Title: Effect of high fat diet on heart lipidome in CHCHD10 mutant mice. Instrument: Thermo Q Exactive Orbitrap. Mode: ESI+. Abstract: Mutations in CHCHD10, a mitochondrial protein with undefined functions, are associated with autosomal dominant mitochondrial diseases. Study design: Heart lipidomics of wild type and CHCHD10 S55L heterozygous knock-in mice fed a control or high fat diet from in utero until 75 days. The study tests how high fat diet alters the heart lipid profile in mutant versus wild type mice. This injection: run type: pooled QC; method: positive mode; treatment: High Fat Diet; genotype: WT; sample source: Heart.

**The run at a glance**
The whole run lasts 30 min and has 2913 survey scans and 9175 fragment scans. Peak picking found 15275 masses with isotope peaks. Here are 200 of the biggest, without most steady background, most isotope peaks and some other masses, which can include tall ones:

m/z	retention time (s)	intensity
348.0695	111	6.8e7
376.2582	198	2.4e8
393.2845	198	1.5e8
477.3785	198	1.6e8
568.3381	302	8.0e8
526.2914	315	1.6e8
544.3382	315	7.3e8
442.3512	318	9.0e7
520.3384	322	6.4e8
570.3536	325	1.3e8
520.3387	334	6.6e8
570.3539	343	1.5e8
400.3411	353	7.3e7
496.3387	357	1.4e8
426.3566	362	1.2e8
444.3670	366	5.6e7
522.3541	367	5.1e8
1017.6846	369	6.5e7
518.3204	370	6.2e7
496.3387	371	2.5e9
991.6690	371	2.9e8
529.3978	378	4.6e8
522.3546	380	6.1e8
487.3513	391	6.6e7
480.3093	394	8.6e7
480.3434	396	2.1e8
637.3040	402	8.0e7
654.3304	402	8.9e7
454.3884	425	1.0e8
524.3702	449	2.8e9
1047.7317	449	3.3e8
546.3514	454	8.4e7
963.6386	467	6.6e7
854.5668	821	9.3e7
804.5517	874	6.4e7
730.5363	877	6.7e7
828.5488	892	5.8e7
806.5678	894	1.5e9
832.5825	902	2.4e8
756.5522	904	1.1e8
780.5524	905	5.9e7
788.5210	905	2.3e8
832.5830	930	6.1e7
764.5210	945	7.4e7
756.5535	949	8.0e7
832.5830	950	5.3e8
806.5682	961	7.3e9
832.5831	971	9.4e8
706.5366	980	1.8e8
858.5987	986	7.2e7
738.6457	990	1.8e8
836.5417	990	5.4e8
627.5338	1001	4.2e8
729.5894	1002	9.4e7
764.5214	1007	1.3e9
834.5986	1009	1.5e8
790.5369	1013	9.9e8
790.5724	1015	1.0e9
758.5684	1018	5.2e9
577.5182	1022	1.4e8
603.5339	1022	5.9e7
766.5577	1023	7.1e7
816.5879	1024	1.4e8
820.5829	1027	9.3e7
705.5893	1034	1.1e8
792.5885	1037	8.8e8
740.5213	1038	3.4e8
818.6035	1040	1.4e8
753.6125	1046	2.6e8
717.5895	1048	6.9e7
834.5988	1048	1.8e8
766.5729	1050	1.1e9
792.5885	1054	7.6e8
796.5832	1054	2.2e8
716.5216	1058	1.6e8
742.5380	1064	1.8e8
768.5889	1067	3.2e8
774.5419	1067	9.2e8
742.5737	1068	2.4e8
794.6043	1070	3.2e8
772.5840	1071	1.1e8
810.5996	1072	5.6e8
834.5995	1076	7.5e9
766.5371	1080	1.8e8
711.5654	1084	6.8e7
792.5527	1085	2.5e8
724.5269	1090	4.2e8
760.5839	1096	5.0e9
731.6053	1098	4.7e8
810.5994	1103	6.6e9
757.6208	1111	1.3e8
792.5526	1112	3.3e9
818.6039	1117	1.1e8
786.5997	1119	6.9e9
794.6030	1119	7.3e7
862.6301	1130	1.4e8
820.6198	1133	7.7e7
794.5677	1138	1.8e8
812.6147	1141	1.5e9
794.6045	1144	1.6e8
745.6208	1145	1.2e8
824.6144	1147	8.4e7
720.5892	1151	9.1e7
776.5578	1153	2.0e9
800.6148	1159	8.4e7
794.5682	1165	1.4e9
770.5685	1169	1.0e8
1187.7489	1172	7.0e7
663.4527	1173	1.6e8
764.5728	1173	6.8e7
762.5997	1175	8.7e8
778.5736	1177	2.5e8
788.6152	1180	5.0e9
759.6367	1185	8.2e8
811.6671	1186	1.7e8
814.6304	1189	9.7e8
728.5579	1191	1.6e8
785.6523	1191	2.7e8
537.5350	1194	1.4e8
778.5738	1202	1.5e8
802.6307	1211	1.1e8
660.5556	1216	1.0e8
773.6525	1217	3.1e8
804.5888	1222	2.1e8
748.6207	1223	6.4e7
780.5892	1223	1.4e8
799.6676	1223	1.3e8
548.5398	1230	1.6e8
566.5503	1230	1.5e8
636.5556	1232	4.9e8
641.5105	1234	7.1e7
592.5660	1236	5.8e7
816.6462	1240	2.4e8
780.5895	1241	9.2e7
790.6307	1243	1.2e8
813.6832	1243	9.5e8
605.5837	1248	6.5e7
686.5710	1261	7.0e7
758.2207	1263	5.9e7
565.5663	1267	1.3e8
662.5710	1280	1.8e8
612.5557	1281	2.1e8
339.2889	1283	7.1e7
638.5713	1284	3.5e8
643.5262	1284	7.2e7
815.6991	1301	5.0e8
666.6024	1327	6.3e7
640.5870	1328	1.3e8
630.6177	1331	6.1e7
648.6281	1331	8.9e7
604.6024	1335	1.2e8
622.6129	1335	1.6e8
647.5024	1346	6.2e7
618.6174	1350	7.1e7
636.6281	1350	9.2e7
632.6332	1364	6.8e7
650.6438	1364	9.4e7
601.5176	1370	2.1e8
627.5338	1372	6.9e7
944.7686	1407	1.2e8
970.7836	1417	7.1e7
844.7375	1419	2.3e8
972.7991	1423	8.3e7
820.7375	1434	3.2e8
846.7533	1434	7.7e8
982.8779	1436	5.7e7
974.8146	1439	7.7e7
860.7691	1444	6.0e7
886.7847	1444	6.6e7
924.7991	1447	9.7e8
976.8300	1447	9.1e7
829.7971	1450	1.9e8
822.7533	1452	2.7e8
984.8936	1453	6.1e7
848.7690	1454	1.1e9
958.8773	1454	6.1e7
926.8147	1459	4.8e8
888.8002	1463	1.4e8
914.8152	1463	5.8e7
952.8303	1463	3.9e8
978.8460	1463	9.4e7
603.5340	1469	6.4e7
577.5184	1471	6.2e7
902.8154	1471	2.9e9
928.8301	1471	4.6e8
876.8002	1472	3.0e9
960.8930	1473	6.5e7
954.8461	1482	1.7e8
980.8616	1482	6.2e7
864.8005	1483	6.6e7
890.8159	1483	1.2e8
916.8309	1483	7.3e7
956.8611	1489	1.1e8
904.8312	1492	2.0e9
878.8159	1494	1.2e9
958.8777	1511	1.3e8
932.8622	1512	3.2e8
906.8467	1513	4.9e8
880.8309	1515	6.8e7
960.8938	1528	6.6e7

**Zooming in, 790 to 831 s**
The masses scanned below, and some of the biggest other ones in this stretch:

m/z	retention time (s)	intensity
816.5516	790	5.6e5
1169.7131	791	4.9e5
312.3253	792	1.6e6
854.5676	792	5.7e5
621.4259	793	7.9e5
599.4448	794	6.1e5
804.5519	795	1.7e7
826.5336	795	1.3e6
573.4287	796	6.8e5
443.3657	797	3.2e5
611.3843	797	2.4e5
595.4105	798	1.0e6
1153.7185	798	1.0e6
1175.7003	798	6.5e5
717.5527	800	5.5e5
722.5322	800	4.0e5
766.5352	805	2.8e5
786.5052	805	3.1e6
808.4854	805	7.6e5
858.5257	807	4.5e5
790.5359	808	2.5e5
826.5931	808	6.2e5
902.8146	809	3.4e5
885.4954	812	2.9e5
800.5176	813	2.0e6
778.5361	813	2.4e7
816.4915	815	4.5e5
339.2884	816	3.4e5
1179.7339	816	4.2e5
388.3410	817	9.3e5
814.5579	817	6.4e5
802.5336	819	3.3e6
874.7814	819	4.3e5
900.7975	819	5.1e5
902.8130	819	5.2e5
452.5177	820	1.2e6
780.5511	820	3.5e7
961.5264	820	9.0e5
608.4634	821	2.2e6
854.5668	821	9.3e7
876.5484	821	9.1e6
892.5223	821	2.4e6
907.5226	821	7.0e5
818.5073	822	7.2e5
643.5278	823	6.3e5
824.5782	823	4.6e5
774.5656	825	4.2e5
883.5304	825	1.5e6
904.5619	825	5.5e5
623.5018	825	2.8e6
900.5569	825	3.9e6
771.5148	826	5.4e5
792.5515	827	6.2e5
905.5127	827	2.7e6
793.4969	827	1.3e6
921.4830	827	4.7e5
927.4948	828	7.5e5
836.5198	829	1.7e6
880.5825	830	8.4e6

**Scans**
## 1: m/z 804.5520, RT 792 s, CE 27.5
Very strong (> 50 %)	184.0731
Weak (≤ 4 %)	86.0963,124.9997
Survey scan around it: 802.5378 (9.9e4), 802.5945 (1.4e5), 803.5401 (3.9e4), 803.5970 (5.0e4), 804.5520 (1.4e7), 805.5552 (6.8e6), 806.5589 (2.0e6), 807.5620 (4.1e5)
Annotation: Lipid PC 38:7 (C46H78NO8P, [M+H]+); chains and positions are not fixed. (p = 1.00)

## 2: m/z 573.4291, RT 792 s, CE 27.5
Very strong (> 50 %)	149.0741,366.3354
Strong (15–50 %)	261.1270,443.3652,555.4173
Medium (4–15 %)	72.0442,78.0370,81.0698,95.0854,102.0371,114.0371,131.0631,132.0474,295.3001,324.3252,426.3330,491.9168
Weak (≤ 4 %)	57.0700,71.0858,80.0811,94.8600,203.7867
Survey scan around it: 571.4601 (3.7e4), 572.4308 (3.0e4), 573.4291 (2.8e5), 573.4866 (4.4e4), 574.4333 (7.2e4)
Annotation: Likely formula C31H60N2O5S ([M+H]+, ion C31H61N2O5S+). (p = 0.90). Class: Fatty Acyls.
Ranked candidates for C31H60N2O5S [M+H]+: CCCCCCCCCCCCCCCCCCCC(=O)SCCNC(=O)CCNC(=O)C(O)C(C)(C)CO (in silico) (0.21); other (0.79)
Peaks: 72.0442: C3H6NO+; 78.0370: C2H8NS+; 81.0698: C6H9+; 95.0854: C7H11+; 102.0371: C4H8NS+; 114.0371: C5H8NS+; 131.0631: C5H11N2S+; 132.0474: C5H10NOS+; 149.0741: C5H13N2OS+; 295.3001: C20H39O+; 324.3252: C21H42NO+; 366.3354: C23H44NO2+; 443.3652: C25H51N2O2S+; 555.4173: C31H59N2O4S+

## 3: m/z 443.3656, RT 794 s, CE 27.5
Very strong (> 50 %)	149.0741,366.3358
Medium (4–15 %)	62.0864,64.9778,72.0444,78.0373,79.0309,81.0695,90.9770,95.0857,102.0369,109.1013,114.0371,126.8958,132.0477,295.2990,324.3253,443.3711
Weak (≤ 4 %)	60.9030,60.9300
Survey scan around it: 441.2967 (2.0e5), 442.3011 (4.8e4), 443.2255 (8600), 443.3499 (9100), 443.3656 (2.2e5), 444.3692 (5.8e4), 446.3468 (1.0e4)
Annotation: Appears at about the same time as scan 2, which has this ion among its fragments, so it may be a piece formed before the scan. From this scan alone: By mass alone: 109.1013 C8H13+, 95.0857 C7H11+, 72.0444 C3H6NO+. Tentative formulas, best first: C25H51N2O2S+ 0.12. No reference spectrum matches.

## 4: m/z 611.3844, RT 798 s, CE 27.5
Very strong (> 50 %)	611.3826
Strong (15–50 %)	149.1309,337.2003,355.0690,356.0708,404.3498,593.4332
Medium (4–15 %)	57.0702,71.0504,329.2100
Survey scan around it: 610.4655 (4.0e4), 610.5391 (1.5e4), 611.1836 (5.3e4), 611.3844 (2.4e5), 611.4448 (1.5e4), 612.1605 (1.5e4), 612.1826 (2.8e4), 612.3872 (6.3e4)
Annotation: Appears at about the same time as scan 2, and together they fit one molecule, C31H60N2O5S, as [M+H]+ there and [M+K]+ here. That would make the ion C31H60KN2O5S+.

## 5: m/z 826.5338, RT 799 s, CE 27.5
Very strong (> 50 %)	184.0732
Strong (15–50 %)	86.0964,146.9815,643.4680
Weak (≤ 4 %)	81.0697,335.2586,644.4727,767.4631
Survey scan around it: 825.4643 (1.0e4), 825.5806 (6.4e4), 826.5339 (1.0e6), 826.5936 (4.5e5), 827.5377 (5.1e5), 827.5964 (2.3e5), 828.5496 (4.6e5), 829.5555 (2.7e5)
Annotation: Composition C46H78NNaO8P+; not identified further. (p = 0.96). Class: Glycerophospholipids. Another ion of the same compound would help confirm this.
Peaks: 86.0964: C5H12N+; 146.9815: C2H5NaO4P+

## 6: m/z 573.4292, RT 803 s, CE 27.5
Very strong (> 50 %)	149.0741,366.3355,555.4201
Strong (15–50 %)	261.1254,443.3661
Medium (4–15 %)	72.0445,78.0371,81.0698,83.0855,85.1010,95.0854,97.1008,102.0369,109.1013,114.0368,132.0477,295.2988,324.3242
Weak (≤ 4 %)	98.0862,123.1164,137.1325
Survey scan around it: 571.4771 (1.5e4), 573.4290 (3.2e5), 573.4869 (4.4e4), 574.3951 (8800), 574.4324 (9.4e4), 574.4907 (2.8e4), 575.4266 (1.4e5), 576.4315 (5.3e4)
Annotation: Likely formula C31H60N2O5S ([M+H]+, ion C31H61N2O5S+). (p = 0.91).
Ranked candidates for C31H60N2O5S [M+H]+: CCCCCCCCCCCCCCCCCCCC(=O)SCCNC(=O)CCNC(=O)C(O)C(C)(C)CO (in silico) (0.21); other (0.79)
Peaks: 72.0445: C3H6NO+; 78.0371: C2H8NS+; 81.0698: C6H9+; 83.0855: C6H11+; 85.1010: C6H13+; 95.0854: C7H11+; 97.1008: C7H13+; 102.0369: C4H8NS+; 109.1013: C8H13+; 114.0368: C5H8NS+; 132.0477: C5H10NOS+; 149.0741: C5H13N2OS+; 261.1254: C11H21N2O3S+; 295.2988: C20H39O+; 366.3355: C23H44NO2+; 443.3661: C25H51N2O2S+; 555.4201: C31H59N2O4S+

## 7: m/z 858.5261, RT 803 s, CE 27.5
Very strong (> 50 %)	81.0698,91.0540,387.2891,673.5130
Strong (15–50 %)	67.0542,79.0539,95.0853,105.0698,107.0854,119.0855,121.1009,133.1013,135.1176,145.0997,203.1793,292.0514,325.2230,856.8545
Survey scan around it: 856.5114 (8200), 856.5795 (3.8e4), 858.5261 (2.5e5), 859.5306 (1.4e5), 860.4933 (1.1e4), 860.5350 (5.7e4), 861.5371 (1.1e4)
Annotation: Likely formula C48H76NO10P ([M+H]+, ion C48H77NO10P+). (p = 0.94). Class: Glycerophospholipids.
Peaks: 67.0542: C5H7+; 79.0539: C6H7+; 81.0698: C6H9+; 91.0540: C7H7+; 95.0853: C7H11+; 105.0698: C8H9+; 107.0854: C8H11+; 119.0855: C9H11+; 121.1009: C9H13+; 133.1013: C10H13+; 135.1176: C10H15+; 203.1793: C15H23+; 325.2230: C15H33O7+; 387.2891: C25H39O3+

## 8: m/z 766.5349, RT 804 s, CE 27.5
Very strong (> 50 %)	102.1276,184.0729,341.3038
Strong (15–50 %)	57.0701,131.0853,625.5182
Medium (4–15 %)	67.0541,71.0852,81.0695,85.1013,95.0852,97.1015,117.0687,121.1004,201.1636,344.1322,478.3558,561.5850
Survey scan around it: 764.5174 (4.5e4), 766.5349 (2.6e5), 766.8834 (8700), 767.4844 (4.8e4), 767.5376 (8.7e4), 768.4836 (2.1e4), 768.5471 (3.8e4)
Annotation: Composition C43H77NO8P+; not identified further. (p = 0.95). Class: Glycerophospholipids.
Peaks: 57.0701: C4H9+; 67.0541: C5H7+; 71.0852: C5H11+; 81.0695: C6H9+; 85.1013: C6H13+; 95.0852: C7H11+; 97.1015: C7H13+; 102.1276: C6H16N+; 121.1004: C9H13+; 131.0853: C10H11+; 201.1636: C15H21+; 341.3038: C21H41O3+; 478.3558: C29H51O3P+•; 625.5182: C41H69O4+

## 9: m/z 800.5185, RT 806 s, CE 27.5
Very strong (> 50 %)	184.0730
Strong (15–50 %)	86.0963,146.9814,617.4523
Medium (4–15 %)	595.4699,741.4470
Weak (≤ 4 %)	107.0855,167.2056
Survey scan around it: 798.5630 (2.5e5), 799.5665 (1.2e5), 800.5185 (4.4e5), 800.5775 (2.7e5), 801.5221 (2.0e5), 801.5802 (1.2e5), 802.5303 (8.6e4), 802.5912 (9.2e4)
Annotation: Composition C44H76NNaO8P+; not identified further. (p = 0.98).
Peaks: 86.0963: C5H12N+; 146.9814: C2H5NaO4P+; 741.4470: C41H67NaO8P+

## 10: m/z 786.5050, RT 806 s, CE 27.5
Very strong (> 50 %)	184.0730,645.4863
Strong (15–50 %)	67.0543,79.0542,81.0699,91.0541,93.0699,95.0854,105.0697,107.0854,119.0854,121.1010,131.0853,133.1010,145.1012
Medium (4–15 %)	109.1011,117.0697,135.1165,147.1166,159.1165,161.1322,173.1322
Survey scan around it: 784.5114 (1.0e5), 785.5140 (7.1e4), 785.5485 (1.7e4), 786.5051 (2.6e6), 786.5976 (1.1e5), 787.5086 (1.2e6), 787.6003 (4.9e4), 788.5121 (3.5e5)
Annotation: Composition C45H73NO8P+; not identified further. (p = 1.00). Class: Glycerophospholipids.
Peaks: 67.0543: C5H7+; 79.0542: C6H7+; 81.0699: C6H9+; 91.0541: C7H7+; 93.0699: C7H9+; 95.0854: C7H11+; 105.0697: C8H9+; 107.0854: C8H11+; 109.1011: C8H13+; 117.0697: C9H9+; 119.0854: C9H11+; 121.1010: C9H13+; 131.0853: C10H11+; 133.1010: C10H13+; 135.1165: C10H15+; 145.1012: C11H13+; 147.1166: C11H15+; 159.1165: C12H15+; 161.1322: C12H17+; 173.1322: C13H17+; 645.4863: C43H65O4+

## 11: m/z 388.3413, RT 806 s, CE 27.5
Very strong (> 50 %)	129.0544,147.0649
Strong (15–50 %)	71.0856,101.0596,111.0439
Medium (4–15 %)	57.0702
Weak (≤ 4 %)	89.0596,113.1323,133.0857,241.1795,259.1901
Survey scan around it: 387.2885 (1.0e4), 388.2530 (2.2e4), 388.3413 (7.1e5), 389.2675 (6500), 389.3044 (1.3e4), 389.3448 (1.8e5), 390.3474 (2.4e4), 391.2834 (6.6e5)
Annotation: Composition C22H46NO4+; not identified further. (p = 1.00). Class: Fatty Acyls.
Peaks: 57.0702: C4H9+; 71.0856: C5H11+; 101.0596: C5H9O2+; 111.0439: C6H7O2+; 129.0544: C6H9O3+; 147.0649: C6H11O4+

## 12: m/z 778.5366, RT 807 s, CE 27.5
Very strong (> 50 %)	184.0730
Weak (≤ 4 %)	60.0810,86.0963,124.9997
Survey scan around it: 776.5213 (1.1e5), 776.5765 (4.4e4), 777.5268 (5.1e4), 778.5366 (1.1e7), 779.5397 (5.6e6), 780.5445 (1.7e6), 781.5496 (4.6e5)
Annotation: Appears at about the same time as scan 9, and the two masses fit one molecule, C44H76NO8P, as [M+Na]+ there and [M+H]+ here. So this ion is probably C44H77NO8P+.

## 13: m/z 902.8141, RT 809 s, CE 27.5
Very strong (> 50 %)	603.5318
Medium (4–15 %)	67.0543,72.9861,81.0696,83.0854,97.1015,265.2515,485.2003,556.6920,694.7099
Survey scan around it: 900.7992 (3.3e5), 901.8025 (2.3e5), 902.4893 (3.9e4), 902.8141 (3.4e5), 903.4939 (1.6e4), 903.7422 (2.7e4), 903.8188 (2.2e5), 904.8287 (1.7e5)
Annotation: Lipid: TG 54:3 (C57H104O6, [M+NH4]+).
Peaks: 67.0543: C5H7+; 81.0696: C6H9+; 83.0854: C6H11+; 97.1015: C7H13+; 265.2515: C18H33O+; 603.5318: C39H71O4+

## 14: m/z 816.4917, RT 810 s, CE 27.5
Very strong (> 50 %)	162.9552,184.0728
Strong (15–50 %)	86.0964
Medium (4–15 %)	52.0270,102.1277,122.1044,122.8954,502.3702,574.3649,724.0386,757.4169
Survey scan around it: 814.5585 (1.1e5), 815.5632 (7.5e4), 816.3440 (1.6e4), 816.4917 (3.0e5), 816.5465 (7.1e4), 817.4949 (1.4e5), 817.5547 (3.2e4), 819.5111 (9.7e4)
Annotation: Appears at about the same time as scan 12, and together they fit one molecule, C44H76NO8P, as [M+H]+ there and [M+K]+ here. Probably PC 36:6, C44H76NO8P, as [M+K]+. Another ion of the same compound would help confirm this. (p = 0.76).
Peaks: 86.0964: C5H12N+; 102.1277: C6H16N+; 162.9552: C2H5KO4P+; 757.4169: C41H67KO8P+

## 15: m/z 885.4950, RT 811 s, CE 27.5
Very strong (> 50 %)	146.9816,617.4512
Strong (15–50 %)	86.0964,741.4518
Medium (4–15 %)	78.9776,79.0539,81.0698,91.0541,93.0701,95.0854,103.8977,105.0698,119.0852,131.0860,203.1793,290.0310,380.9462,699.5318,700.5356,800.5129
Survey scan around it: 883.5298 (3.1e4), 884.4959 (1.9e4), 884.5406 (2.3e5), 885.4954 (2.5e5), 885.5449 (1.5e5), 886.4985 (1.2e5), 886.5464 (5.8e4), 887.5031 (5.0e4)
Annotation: By mass alone: 131.0860 C10H11+, 119.0852 C9H11+, 105.0698 C8H9+, 95.0854 C7H11+, 93.0701 C7H9+, 91.0541 C7H7+, 86.0964 C5H12N+, 81.0698 C6H9+, 79.0539 C6H7+. No formula scored well. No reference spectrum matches.

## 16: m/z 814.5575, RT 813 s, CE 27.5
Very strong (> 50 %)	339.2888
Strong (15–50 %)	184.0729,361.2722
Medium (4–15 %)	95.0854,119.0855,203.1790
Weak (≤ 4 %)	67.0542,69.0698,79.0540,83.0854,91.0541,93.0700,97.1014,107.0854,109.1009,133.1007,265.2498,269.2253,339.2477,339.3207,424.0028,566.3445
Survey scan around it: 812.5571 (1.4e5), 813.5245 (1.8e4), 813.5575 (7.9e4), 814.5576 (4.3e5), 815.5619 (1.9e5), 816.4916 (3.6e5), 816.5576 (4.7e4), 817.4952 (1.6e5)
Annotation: Composition C44H81NO10P+; not identified further. (p = 0.99). Class: Glycerophospholipids.
Peaks: 95.0854: C7H11+; 119.0855: C9H11+; 203.1790: C15H23+; 339.2888: C21H39O3+; 361.2722: C23H37O3+

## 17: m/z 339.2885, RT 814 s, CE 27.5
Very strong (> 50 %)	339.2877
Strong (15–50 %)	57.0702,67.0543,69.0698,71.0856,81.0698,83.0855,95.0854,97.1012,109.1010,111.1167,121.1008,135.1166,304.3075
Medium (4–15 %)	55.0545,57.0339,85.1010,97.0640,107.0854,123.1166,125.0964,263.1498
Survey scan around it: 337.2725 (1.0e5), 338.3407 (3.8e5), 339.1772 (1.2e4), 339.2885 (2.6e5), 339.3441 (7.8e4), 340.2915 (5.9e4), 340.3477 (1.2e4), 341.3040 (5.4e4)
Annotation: Appears at about the same time as scan 16, whose fragments include this mass, so it may be a piece broken off in the ion source. Going by this scan only: Composition C21H39O3+; not identified further. (p = 1.00).
Peaks: 55.0545: C4H7+; 57.0339: C3H5O+; 57.0702: C4H9+; 67.0543: C5H7+; 69.0698: C5H9+; 71.0856: C5H11+; 81.0698: C6H9+; 83.0855: C6H11+; 85.1010: C6H13+; 95.0854: C7H11+; 97.0640: C6H9O+; 97.1012: C7H13+; 107.0854: C8H11+; 109.1010: C8H13+; 111.1167: C8H15+; 121.1008: C9H13+; 123.1166: C9H15+; 125.0964: C8H13O+; 135.1166: C10H15+; 339.2877: C21H39O3+ (precursor)

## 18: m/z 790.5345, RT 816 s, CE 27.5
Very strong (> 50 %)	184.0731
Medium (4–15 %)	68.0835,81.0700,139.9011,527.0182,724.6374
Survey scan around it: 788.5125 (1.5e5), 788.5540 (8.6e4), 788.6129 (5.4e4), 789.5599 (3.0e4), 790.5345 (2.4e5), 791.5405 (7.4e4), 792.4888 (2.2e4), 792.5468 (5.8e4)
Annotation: Tentative composition C45H77NO8P+. (p = 0.72).
Peaks: 81.0700: C6H9+

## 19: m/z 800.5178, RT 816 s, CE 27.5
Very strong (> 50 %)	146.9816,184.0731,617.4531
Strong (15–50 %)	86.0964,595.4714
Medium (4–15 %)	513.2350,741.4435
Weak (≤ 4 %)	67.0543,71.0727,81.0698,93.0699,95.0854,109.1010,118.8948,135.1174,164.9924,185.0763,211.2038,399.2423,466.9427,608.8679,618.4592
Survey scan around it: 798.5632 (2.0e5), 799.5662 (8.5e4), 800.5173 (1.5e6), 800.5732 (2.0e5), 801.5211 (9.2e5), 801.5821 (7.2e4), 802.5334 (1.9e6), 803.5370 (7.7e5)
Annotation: Elutes with scan 14, and together they fit one molecule, C44H76NO8P, as [M+K]+ there and [M+Na]+ here. So this ion is probably C44H76NNaO8P+.
Peaks: 86.0964: C5H12N+; 146.9816: C2H5NaO4P+; 513.2350: C27H39NaO6P+; 741.4435: C41H67NaO8P+

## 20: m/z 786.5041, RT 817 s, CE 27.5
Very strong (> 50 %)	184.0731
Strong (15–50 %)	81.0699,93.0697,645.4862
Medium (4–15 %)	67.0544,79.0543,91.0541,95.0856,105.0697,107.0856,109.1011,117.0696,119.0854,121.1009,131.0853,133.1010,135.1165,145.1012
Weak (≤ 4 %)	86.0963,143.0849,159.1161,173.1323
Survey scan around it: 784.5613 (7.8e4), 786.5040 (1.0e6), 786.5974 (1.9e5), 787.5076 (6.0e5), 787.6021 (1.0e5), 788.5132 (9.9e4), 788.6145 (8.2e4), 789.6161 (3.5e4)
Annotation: Composition C45H73NO8P+; not identified further. (p = 1.00). Class: Glycerophospholipids.
Peaks: 67.0544: C5H7+; 79.0543: C6H7+; 81.0699: C6H9+; 91.0541: C7H7+; 93.0697: C7H9+; 95.0856: C7H11+; 105.0697: C8H9+; 107.0856: C8H11+; 109.1011: C8H13+; 117.0696: C9H9+; 119.0854: C9H11+; 121.1009: C9H13+; 131.0853: C10H11+; 133.1010: C10H13+; 135.1165: C10H15+; 145.1012: C11H13+; 645.4862: C43H65O4+

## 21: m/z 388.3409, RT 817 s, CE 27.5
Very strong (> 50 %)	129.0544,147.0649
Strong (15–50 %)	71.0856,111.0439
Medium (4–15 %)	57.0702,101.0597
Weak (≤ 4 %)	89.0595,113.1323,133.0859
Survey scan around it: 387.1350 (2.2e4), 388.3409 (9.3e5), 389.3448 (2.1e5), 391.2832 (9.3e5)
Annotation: Composition C22H46NO4+; not identified further. (p = 1.00). Class: Fatty Acyls.
Peaks: 57.0702: C4H9+; 71.0856: C5H11+; 101.0597: C5H9O2+; 111.0439: C6H7O2+; 129.0544: C6H9O3+; 147.0649: C6H11O4+

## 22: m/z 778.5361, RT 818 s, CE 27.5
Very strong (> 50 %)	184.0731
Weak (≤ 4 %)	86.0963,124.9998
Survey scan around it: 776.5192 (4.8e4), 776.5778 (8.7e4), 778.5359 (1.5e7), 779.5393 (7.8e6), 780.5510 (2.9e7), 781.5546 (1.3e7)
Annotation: Appears at about the same time as scan 14, and together they fit one molecule, C44H76NO8P, as [M+K]+ there and [M+H]+ here. So this ion is probably C44H77NO8P+.

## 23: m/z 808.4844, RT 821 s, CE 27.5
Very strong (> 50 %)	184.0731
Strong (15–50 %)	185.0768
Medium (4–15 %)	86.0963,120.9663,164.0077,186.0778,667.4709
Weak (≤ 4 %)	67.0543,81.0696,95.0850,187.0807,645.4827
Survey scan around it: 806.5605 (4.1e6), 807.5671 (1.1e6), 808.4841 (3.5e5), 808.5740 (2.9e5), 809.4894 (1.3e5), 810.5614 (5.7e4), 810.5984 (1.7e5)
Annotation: Tentative composition C45H72NNaO8P+. Another ion of the same compound would help confirm this. (p = 0.63).
Peaks: 86.0963: C5H12N+; 164.0077: C2H8NNaO4P+

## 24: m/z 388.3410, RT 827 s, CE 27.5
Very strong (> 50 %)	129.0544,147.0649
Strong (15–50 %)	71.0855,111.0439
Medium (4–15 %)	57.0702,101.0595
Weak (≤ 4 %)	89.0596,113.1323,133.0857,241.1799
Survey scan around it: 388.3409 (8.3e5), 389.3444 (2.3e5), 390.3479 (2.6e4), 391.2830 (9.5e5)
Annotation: Composition C22H46NO4+; not identified further. (p = 1.00). Class: Fatty Acyls.
Peaks: 57.0702: C4H9+; 71.0855: C5H11+; 101.0595: C5H9O2+; 111.0439: C6H7O2+; 129.0544: C6H9O3+; 147.0649: C6H11O4+

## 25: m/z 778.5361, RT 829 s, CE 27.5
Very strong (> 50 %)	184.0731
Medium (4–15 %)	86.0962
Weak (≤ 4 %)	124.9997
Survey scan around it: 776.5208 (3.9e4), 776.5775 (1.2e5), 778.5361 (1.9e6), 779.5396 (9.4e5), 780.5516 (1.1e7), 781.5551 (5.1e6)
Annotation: This mass peaks at the same time as that of scan 14, and together they fit one molecule, C44H76NO8P, as [M+K]+ there and [M+H]+ here. That would make the ion C44H77NO8P+.
Peaks: 86.0962: C5H12N+

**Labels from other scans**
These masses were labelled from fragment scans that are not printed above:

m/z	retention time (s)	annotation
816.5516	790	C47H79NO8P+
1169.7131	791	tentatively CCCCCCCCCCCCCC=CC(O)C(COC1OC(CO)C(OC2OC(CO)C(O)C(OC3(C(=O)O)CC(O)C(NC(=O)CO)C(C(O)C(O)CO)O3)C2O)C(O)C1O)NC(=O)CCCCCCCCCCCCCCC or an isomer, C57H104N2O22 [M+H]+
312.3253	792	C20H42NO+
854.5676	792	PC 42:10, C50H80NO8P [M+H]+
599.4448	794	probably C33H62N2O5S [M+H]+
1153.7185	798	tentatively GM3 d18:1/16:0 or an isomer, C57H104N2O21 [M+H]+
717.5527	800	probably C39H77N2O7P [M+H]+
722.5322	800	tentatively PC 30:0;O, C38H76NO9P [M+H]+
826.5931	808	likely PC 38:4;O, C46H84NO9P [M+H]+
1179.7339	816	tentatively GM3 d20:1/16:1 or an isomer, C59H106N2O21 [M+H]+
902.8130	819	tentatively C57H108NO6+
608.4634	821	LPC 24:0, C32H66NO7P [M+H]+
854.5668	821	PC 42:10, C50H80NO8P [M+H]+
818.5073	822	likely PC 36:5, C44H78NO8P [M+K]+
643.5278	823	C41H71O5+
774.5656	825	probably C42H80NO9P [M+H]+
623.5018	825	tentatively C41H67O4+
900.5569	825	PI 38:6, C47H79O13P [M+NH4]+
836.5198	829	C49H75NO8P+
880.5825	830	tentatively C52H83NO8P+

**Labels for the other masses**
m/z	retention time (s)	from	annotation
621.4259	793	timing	probably [M+Na]+ of the molecule that gives 599.4448 (C33H62N2O5S)
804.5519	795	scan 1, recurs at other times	PC 38:7, C46H78NO8P [M+H]+ (perhaps background, or a peak's tail)
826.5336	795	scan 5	probably C46H78NNaO8P+
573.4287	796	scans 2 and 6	probably C31H60N2O5S [M+H]+
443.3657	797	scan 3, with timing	probably an in-source fragment of the molecule that gives 573.4287 (C31H60N2O5S)
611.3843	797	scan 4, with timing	probably [M+K]+ of the molecule that gives 573.4287 (C31H60N2O5S)
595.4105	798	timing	probably [M+Na]+ of the molecule that gives 573.4287 (C31H60N2O5S)
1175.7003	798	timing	probably [M+Na]+ of the molecule that gives 1153.7185 (tentatively GM3 d18:1/16:0 or an isomer)
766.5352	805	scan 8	C43H77NO8P+
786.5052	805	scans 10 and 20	C45H73NO8P+
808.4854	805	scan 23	tentatively C45H72NNaO8P+
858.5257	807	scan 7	probably C48H76NO10P [M+H]+
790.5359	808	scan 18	tentatively C45H77NO8P+
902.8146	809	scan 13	TG 54:3, C57H104O6 [M+NH4]+
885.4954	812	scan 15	unknown
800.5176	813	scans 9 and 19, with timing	probably [M+Na]+ of the molecule that gives 816.4915 (likely PC 36:6)
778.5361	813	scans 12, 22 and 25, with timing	probably [M+H]+ of the molecule that gives 816.4915 (likely PC 36:6)
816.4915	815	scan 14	likely PC 36:6, C44H76NO8P [M+K]+
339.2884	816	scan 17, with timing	C21H39O3+, probably an in-source fragment of the molecule that gives 814.5579 (C44H81NO10P+)
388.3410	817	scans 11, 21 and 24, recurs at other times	C22H46NO4+ (perhaps background, or a peak's tail)
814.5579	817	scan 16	C44H81NO10P+
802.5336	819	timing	probably [M+Na]+ of the molecule that gives 818.5073 (likely PC 36:5)
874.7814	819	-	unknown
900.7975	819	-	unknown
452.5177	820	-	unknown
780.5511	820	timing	probably [M+H]+ of the molecule that gives 818.5073 (likely PC 36:5)
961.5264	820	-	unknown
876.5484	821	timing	probably [M+Na]+ of the molecule that gives 854.5668 (PC 42:10)
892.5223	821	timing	probably [M+K]+ of the molecule that gives 854.5668 (PC 42:10)
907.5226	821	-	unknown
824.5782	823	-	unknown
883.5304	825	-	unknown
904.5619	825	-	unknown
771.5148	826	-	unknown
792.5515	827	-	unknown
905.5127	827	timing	probably [M+Na]+ of the molecule that gives 900.5569 (PI 38:6)
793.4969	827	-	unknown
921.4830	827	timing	probably [M+K]+ of the molecule that gives 900.5569 (PI 38:6)
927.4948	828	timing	probably [M+2Na-H]+ of the molecule that gives 900.5569 (PI 38:6)

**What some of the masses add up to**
- At 794 s, 2 masses probably come from one molecule, C33H62N2O5S: 599.4448 [M+H]+ and 621.4259 [M+Na]+.
- At 796 s, 4 masses probably come from one molecule, C31H60N2O5S: 573.4287 [M+H]+, 595.4105 [M+Na]+, 611.3843 [M+K]+ and 443.3657 fragment.
- At 798 s, 2 masses probably come from one molecule, tentatively GM3 d18:1/16:0 or an isomer (C57H104N2O21): 1153.7185 [M+H]+ and 1175.7003 [M+Na]+.
- At 815 s, 3 masses probably come from one molecule, likely PC 36:6 (C44H76NO8P): 816.4915 [M+K]+, 778.5361 [M+H]+ and 800.5176 [M+Na]+.
- At 821 s, 3 masses probably come from one molecule, PC 42:10 (C50H80NO8P): 854.5668 [M+H]+, 876.5484 [M+Na]+ and 892.5223 [M+K]+.
- At 822 s, 3 masses probably come from one molecule, likely PC 36:5 (C44H78NO8P): 818.5073 [M+K]+, 780.5511 [M+H]+ and 802.5336 [M+Na]+.
- At 825 s, 4 masses probably come from one molecule, PI 38:6 (C47H79O13P): 900.5569 [M+NH4]+, 905.5127 [M+Na]+, 921.4830 [M+K]+ and 927.4948 [M+2Na-H]+.